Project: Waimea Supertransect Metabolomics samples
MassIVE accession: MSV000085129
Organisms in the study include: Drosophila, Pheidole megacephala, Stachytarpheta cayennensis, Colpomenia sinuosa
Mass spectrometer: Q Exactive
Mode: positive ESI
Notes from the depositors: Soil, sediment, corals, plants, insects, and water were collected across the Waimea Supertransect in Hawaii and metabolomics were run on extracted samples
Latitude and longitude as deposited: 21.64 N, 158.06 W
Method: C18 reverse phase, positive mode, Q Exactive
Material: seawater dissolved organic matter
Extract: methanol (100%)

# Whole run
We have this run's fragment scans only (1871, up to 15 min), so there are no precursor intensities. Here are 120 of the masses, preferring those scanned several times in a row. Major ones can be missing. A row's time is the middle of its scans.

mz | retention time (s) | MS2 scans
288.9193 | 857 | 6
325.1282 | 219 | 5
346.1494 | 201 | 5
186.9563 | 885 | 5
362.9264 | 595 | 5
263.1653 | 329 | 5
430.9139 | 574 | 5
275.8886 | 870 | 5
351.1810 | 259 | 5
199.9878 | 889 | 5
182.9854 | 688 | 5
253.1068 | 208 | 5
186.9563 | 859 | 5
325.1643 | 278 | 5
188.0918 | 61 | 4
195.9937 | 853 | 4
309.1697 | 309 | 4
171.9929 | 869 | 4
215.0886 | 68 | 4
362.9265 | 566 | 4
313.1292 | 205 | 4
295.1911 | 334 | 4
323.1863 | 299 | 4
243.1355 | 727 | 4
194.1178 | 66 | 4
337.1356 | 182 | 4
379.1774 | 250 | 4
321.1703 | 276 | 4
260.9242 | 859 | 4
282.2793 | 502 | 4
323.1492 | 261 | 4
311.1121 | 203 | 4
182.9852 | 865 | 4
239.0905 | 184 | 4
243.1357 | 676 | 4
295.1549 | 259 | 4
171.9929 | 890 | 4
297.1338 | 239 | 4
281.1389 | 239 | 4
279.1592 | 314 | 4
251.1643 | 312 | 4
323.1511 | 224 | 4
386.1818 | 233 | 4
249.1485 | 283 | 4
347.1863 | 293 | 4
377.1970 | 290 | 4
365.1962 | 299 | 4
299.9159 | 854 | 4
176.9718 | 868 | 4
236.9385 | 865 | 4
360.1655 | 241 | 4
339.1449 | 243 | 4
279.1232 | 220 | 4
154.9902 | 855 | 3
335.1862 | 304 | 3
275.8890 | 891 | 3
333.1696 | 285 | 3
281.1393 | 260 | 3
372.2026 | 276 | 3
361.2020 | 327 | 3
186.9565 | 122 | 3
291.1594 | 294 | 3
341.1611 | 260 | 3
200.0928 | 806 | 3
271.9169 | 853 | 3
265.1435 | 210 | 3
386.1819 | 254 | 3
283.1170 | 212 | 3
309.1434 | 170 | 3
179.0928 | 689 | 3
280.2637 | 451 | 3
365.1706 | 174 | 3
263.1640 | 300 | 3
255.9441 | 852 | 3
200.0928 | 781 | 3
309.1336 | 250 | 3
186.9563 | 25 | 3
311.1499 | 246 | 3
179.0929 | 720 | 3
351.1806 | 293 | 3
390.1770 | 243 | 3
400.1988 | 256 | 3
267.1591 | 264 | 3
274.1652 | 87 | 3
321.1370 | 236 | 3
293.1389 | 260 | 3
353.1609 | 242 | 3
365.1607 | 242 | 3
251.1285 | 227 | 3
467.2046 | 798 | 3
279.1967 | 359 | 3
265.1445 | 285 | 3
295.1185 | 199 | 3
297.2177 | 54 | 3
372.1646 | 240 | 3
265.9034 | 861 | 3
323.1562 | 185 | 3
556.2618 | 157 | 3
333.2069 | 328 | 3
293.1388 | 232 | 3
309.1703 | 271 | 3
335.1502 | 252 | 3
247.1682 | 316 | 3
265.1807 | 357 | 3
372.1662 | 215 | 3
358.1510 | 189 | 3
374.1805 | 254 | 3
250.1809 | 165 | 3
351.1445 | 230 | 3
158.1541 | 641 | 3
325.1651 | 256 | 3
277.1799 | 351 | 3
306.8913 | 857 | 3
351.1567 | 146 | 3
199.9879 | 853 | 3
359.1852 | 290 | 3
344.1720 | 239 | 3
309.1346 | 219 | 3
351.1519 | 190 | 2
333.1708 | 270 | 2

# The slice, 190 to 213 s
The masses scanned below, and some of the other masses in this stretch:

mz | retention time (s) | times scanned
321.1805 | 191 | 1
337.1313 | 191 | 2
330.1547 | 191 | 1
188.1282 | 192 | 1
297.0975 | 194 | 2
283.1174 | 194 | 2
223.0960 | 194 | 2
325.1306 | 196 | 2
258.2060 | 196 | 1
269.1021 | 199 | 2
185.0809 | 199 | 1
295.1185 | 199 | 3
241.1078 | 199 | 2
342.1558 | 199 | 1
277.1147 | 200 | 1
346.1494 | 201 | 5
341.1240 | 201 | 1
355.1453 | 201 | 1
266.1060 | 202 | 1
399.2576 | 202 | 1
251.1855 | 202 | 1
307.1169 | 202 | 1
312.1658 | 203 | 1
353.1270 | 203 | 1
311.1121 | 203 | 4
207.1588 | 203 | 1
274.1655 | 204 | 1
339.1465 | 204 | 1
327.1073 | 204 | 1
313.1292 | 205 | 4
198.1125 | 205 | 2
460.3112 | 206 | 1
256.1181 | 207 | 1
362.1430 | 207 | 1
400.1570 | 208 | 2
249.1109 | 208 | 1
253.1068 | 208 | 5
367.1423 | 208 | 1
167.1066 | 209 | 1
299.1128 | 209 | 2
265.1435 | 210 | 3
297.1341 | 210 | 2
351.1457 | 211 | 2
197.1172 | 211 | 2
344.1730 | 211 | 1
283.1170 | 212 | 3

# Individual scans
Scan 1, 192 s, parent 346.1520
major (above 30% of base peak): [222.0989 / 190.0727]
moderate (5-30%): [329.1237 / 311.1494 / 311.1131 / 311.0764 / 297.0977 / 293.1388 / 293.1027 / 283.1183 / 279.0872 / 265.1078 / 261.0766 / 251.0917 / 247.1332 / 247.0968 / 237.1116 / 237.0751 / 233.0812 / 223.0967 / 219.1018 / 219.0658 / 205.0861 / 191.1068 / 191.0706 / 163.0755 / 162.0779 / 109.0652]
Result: Tentative composition C16H20N5O4+. A better scan would help confirm this.
Annotated peaks: 109.0652 C7H9O+; 162.0779 C7H8N5+; 163.0755 C10H11O2+; 190.0727 C8H8N5O+; 191.0706 C11H11O3+; 191.1068 C12H15O2+; 205.0861 C12H13O3+; 219.0658 C12H11O4+; 219.1018 C13H15O3+; 222.0989 C9H12N5O2+; 223.0967 C12H15O4+; 233.0812 C13H13O4+; 265.1078 C12H15N3O4+•; 293.1388 C14H19N3O4+•
Structure candidates for C16H19N5O4 [M+H]+, most likely first: 0.16 N=C(N)NCCCC(NC(=O)C(=O)c1c[nH]c2ccccc12)C(=O)O; 0.84 something else

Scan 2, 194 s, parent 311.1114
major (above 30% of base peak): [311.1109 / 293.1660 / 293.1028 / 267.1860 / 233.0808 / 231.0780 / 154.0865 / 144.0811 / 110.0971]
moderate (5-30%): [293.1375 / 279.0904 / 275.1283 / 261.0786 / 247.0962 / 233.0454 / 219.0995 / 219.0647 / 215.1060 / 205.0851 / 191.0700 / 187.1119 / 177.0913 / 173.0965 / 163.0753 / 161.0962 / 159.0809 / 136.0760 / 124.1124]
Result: Tentative composition C15H19O7+. This ion alone may not settle the call.

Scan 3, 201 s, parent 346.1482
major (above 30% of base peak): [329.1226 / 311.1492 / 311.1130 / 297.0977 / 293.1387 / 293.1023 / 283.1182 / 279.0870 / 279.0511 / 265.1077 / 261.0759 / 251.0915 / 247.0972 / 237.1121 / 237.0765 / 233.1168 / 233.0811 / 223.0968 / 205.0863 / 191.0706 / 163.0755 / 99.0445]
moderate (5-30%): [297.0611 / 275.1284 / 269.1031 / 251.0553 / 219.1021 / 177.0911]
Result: Likely formula C15H20O8 ([M+NH4]+, ion C15H24NO8+).
Annotated peaks: 99.0445 C5H7O2+; 163.0755 C10H11O2+; 177.0911 C11H13O2+; 205.0863 C12H13O3+; 219.1021 C13H15O3+; 223.0968 C12H15O4+; 233.0811 C13H13O4+; 237.0765 C12H13O5+; 237.1121 C13H17O4+; 247.0972 C14H15O4+; 251.0553 C12H11O6+; 251.0915 C13H15O5+; 261.0759 C14H13O5+; 265.1077 C14H17O5+; 269.1031 C13H17O6+; 279.0870 C14H15O6+; 283.1182 C14H19O6+; 293.1023 C15H17O6+; 297.0977 C14H17O7+; 311.1130 C15H19O7+; 329.1226 C15H21O8+

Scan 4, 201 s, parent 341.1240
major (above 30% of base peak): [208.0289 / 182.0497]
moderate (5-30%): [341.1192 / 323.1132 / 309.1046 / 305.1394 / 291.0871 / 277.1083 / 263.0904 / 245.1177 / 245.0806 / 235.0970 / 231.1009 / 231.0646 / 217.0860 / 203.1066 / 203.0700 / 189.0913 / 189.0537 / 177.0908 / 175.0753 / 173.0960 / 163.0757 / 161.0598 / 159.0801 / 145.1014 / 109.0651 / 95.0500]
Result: Likely formula C16H20O8 ([M+H]+, ion C16H21O8+).
Annotated peaks: 95.0500 C6H7O+; 109.0651 C7H9O+; 145.1014 C11H13+; 159.0801 C11H11O+; 161.0598 C10H9O2+; 163.0757 C10H11O2+; 173.0960 C12H13O+; 175.0753 C11H11O2+; 177.0908 C11H13O2+; 189.0913 C12H13O2+; 203.0700 C12H11O3+; 203.1066 C13H15O2+; 217.0860 C13H13O3+; 235.0970 C13H15O4+; 245.0806 C14H13O4+; 245.1177 C15H17O3+; 277.1083 C15H17O5+; 291.0871 C15H15O6+; 323.1132 C16H19O7+

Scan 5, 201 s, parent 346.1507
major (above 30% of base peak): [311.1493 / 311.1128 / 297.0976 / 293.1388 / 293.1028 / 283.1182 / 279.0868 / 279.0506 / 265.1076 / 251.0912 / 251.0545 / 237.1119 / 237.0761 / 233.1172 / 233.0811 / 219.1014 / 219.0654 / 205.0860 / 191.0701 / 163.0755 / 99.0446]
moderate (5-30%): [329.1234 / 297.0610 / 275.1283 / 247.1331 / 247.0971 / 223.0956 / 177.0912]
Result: Likely formula C15H20O8 ([M+NH4]+, ion C15H24NO8+).
Annotated peaks: 99.0446 C5H7O2+; 163.0755 C10H11O2+; 177.0912 C11H13O2+; 205.0860 C12H13O3+; 219.0654 C12H11O4+; 219.1014 C13H15O3+; 233.0811 C13H13O4+; 233.1172 C14H17O3+; 237.0761 C12H13O5+; 237.1119 C13H17O4+; 247.0971 C14H15O4+; 251.0912 C13H15O5+; 265.1076 C14H17O5+; 279.0868 C14H15O6+; 283.1182 C14H19O6+; 293.1028 C15H17O6+; 297.0976 C14H17O7+; 311.1128 C15H19O7+; 329.1234 C15H21O8+

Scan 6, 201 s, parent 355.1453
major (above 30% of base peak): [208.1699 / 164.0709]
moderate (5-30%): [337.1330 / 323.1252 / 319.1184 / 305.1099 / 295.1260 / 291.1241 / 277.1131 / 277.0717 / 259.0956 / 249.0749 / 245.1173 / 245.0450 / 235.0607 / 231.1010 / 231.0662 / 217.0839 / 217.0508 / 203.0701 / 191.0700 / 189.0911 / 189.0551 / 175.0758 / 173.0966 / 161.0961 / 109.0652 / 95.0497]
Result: Likely metal adduct ion.

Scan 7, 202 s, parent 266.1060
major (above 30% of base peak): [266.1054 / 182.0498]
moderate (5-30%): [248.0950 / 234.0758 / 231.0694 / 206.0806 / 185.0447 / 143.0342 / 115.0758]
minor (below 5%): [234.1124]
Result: Tentative formulas, best first: C10H20NO5S+ 0.82. Top candidate: [M+H]+ of C10H19NO5S. Under C10H20NO5S+: peaks explained: 248.0950 C10H18NO4S+, 231.0694 C10H15O4S+, 182.0498 C5H12NO4S+, 143.0342 C6H7O4+, 115.0758 C6H11O2+.

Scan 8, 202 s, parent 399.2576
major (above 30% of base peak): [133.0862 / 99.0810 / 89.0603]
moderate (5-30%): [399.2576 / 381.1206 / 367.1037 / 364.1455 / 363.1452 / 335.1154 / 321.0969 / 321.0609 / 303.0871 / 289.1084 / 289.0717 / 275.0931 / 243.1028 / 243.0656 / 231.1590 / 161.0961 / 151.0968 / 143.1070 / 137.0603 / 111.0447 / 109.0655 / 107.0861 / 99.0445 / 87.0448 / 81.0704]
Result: Tentative composition C18H39O9+. This ion alone may not settle the call.
Annotated peaks: 81.0704 C6H9+; 87.0448 C4H7O2+; 89.0603 C4H9O2+; 99.0445 C5H7O2+; 99.0810 C6H11O+; 107.0861 C8H11+; 109.0655 C7H9O+; 111.0447 C6H7O2+; 133.0862 C6H13O3+; 137.0603 C8H9O2+; 143.1070 C8H15O2+; 151.0968 C6H15O4+; 161.0961 C11H13O+; 399.2576 C18H39O9+ precursor

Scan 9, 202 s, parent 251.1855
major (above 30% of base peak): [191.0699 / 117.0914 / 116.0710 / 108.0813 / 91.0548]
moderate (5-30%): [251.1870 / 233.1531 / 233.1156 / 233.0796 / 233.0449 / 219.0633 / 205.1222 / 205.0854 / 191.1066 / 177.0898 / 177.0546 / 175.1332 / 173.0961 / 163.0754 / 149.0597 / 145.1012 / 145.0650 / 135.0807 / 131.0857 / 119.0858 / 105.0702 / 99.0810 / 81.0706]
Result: The ion is C12H27O5+. A better scan would help confirm this.

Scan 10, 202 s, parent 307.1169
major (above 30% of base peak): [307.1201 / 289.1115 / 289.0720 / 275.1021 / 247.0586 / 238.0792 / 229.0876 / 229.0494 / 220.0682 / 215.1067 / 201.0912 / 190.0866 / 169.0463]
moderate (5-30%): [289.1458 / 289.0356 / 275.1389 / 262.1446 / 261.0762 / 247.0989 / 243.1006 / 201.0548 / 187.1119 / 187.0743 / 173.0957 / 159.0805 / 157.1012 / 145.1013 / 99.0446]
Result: The ion is C16H19O6+. A better scan would help confirm this.

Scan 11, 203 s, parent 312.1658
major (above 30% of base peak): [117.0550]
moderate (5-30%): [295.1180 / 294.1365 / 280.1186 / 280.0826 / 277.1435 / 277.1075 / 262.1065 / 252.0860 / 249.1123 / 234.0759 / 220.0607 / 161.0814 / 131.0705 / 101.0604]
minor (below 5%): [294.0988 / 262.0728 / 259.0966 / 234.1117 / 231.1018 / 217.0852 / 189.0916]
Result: Likely formula C12H22O8 ([M+NH4]+, ion C12H26NO8+).
Annotated peaks: 101.0604 C5H9O2+; 117.0550 C5H9O3+; 131.0705 C6H11O3+; 161.0814 C7H13O4+
Structure candidates for C12H22O8 [M+NH4]+, most likely first: 0.16 COC(=O)COCCOCCOCCOCC(=O)OC; 0.06 O=C(O)CCOCCOCCOCCOCCC(=O)O; 0.78 something else

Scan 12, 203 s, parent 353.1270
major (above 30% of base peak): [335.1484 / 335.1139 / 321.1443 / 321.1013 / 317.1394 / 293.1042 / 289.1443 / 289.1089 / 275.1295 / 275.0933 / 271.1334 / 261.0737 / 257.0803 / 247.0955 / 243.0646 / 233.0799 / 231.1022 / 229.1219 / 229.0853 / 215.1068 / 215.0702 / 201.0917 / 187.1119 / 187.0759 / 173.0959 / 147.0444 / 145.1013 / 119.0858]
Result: Likely metal adduct ion.

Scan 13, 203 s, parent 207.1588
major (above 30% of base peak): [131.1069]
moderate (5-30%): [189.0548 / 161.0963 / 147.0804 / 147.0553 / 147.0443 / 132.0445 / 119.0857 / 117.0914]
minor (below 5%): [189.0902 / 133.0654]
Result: Likely formula C10H22O4 ([M+H]+, ion C10H23O4+). Likely class: Organooxygen compounds.
Annotated peaks: 117.0914 C6H13O2+; 119.0857 C9H11+; 131.1069 C7H15O2+

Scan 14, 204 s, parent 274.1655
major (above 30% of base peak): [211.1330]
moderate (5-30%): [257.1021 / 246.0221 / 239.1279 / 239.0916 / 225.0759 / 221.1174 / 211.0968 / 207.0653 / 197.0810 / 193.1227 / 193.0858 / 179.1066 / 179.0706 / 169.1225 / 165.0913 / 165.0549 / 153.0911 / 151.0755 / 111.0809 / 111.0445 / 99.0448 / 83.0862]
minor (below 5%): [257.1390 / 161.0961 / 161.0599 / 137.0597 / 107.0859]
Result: Likely formula C13H20O5 ([M+NH4]+, ion C13H24NO5+).
Annotated peaks: 83.0862 C6H11+; 99.0448 C5H7O2+; 107.0859 C8H11+; 111.0445 C6H7O2+; 111.0809 C7H11O+; 137.0597 C8H9O2+; 153.0911 C9H13O2+; 161.0599 C10H9O2+; 161.0961 C11H13O+; 165.0913 C10H13O2+; 169.1225 C10H17O2+; 179.0706 C10H11O3+; 179.1066 C11H15O2+; 193.0858 C11H13O3+; 193.1227 C12H17O2+; 197.0810 C10H13O4+; 211.0968 C11H15O4+; 211.1330 C12H19O3+; 221.1174 C13H17O3+; 239.1279 C13H19O4+; 257.1390 C13H21O5+

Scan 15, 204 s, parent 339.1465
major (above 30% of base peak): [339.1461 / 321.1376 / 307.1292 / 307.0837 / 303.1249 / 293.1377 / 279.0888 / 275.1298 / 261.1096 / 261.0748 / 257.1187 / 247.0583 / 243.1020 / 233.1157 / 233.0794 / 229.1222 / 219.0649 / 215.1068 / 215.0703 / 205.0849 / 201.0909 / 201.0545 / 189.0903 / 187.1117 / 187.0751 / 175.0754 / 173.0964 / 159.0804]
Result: Likely metal adduct ion.

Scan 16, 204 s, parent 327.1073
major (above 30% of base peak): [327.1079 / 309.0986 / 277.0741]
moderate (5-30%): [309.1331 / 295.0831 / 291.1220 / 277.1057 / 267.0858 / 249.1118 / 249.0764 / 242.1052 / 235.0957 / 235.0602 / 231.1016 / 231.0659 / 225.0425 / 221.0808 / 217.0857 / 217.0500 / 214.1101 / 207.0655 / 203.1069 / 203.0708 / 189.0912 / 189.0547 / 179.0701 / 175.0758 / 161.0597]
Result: The ion is C15H19O8+. May be an in-source fragment.

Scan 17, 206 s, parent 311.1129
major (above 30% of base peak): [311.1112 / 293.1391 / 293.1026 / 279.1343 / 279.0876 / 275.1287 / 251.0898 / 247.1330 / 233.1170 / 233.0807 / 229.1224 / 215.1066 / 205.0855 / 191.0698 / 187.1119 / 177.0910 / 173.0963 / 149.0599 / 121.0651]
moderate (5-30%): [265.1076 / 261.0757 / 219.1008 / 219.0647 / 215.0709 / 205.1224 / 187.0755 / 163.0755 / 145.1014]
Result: Elutes with scan 3, and the two masses fit one molecule, C15H20O8, as [M+NH4]+ there and [M+H-H2O]+ here. That would make the ion C15H19O7+.
Annotated peaks: 121.0651 C8H9O+; 145.1014 C11H13+; 149.0599 C9H9O2+; 163.0755 C10H11O2+; 173.0963 C12H13O+; 177.0910 C11H13O2+; 187.0755 C12H11O2+; 187.1119 C13H15O+; 205.1224 C13H17O2+; 215.0709 C13H11O3+; 215.1066 C14H15O2+; 233.0807 C13H13O4+; 233.1170 C14H17O3+; 261.0757 C14H13O5+; 265.1076 C14H17O5+; 279.0876 C14H15O6+; 293.1026 C15H17O6+; 311.1112 C15H19O7+ precursor

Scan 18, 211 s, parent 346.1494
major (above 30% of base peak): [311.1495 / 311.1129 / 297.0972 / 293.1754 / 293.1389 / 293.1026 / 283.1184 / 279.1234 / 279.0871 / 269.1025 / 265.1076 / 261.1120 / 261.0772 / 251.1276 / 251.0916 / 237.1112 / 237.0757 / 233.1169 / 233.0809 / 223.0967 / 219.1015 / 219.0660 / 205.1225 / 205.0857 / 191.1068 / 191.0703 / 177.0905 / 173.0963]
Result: Likely formula C15H20O8 ([M+NH4]+, ion C15H24NO8+).
Annotated peaks: 173.0963 C12H13O+; 191.1068 C12H15O2+; 205.0857 C12H13O3+; 205.1225 C13H17O2+; 219.0660 C12H11O4+; 219.1015 C13H15O3+; 223.0967 C12H15O4+; 233.0809 C13H13O4+; 233.1169 C14H17O3+; 237.0757 C12H13O5+; 251.0916 C13H15O5+; 251.1276 C14H19O4+; 261.0772 C14H13O5+; 265.1076 C14H17O5+; 269.1025 C13H17O6+; 279.0871 C14H15O6+; 283.1184 C14H19O6+; 293.1026 C15H17O6+; 297.0972 C14H17O7+; 311.1129 C15H19O7+

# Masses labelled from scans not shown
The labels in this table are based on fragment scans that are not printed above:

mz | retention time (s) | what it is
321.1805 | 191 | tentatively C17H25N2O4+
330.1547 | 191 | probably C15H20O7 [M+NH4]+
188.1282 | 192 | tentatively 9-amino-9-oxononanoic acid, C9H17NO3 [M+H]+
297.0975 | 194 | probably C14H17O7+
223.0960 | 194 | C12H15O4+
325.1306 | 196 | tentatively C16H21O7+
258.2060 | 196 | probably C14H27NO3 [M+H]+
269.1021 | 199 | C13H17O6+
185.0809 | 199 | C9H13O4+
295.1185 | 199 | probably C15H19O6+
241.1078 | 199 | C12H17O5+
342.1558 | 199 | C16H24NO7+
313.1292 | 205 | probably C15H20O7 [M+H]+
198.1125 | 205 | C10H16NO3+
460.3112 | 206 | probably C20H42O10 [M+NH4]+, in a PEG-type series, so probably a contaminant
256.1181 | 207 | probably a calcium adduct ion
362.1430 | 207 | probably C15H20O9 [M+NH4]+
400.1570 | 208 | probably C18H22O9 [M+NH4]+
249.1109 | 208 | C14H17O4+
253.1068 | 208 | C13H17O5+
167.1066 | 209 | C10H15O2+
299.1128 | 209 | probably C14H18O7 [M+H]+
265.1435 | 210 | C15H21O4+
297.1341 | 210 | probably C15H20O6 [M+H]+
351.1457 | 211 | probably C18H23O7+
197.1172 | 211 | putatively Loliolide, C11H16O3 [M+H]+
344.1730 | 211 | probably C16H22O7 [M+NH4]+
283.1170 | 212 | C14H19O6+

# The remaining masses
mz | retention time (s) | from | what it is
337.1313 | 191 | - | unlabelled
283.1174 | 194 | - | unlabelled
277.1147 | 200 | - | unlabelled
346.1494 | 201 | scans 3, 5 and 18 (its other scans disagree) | probably C15H20O8 [M+NH4]+
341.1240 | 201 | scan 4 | probably C16H20O8 [M+H]+
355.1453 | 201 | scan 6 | probably a metal adduct ion
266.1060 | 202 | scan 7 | unlabelled
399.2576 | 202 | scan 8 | tentatively C18H39O9+
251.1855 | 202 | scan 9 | probably C12H27O5+
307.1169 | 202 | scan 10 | probably C16H19O6+
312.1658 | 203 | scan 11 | probably C12H22O8 [M+NH4]+
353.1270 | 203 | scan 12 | probably a metal adduct ion
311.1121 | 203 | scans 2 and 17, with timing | probably [M+H-H2O]+ of the molecule that gives 346.1494 (C15H20O8)
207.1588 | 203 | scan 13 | probably C10H22O4 [M+H]+
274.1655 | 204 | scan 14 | probably C13H20O5 [M+NH4]+
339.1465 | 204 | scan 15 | probably a metal adduct ion
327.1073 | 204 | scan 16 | probably C15H19O8+
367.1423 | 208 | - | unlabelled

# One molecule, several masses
- At 201 s, 2 masses probably come from one molecule, C15H20O8: 346.1494 [M+NH4]+ and 311.1121 [M+H-H2O]+.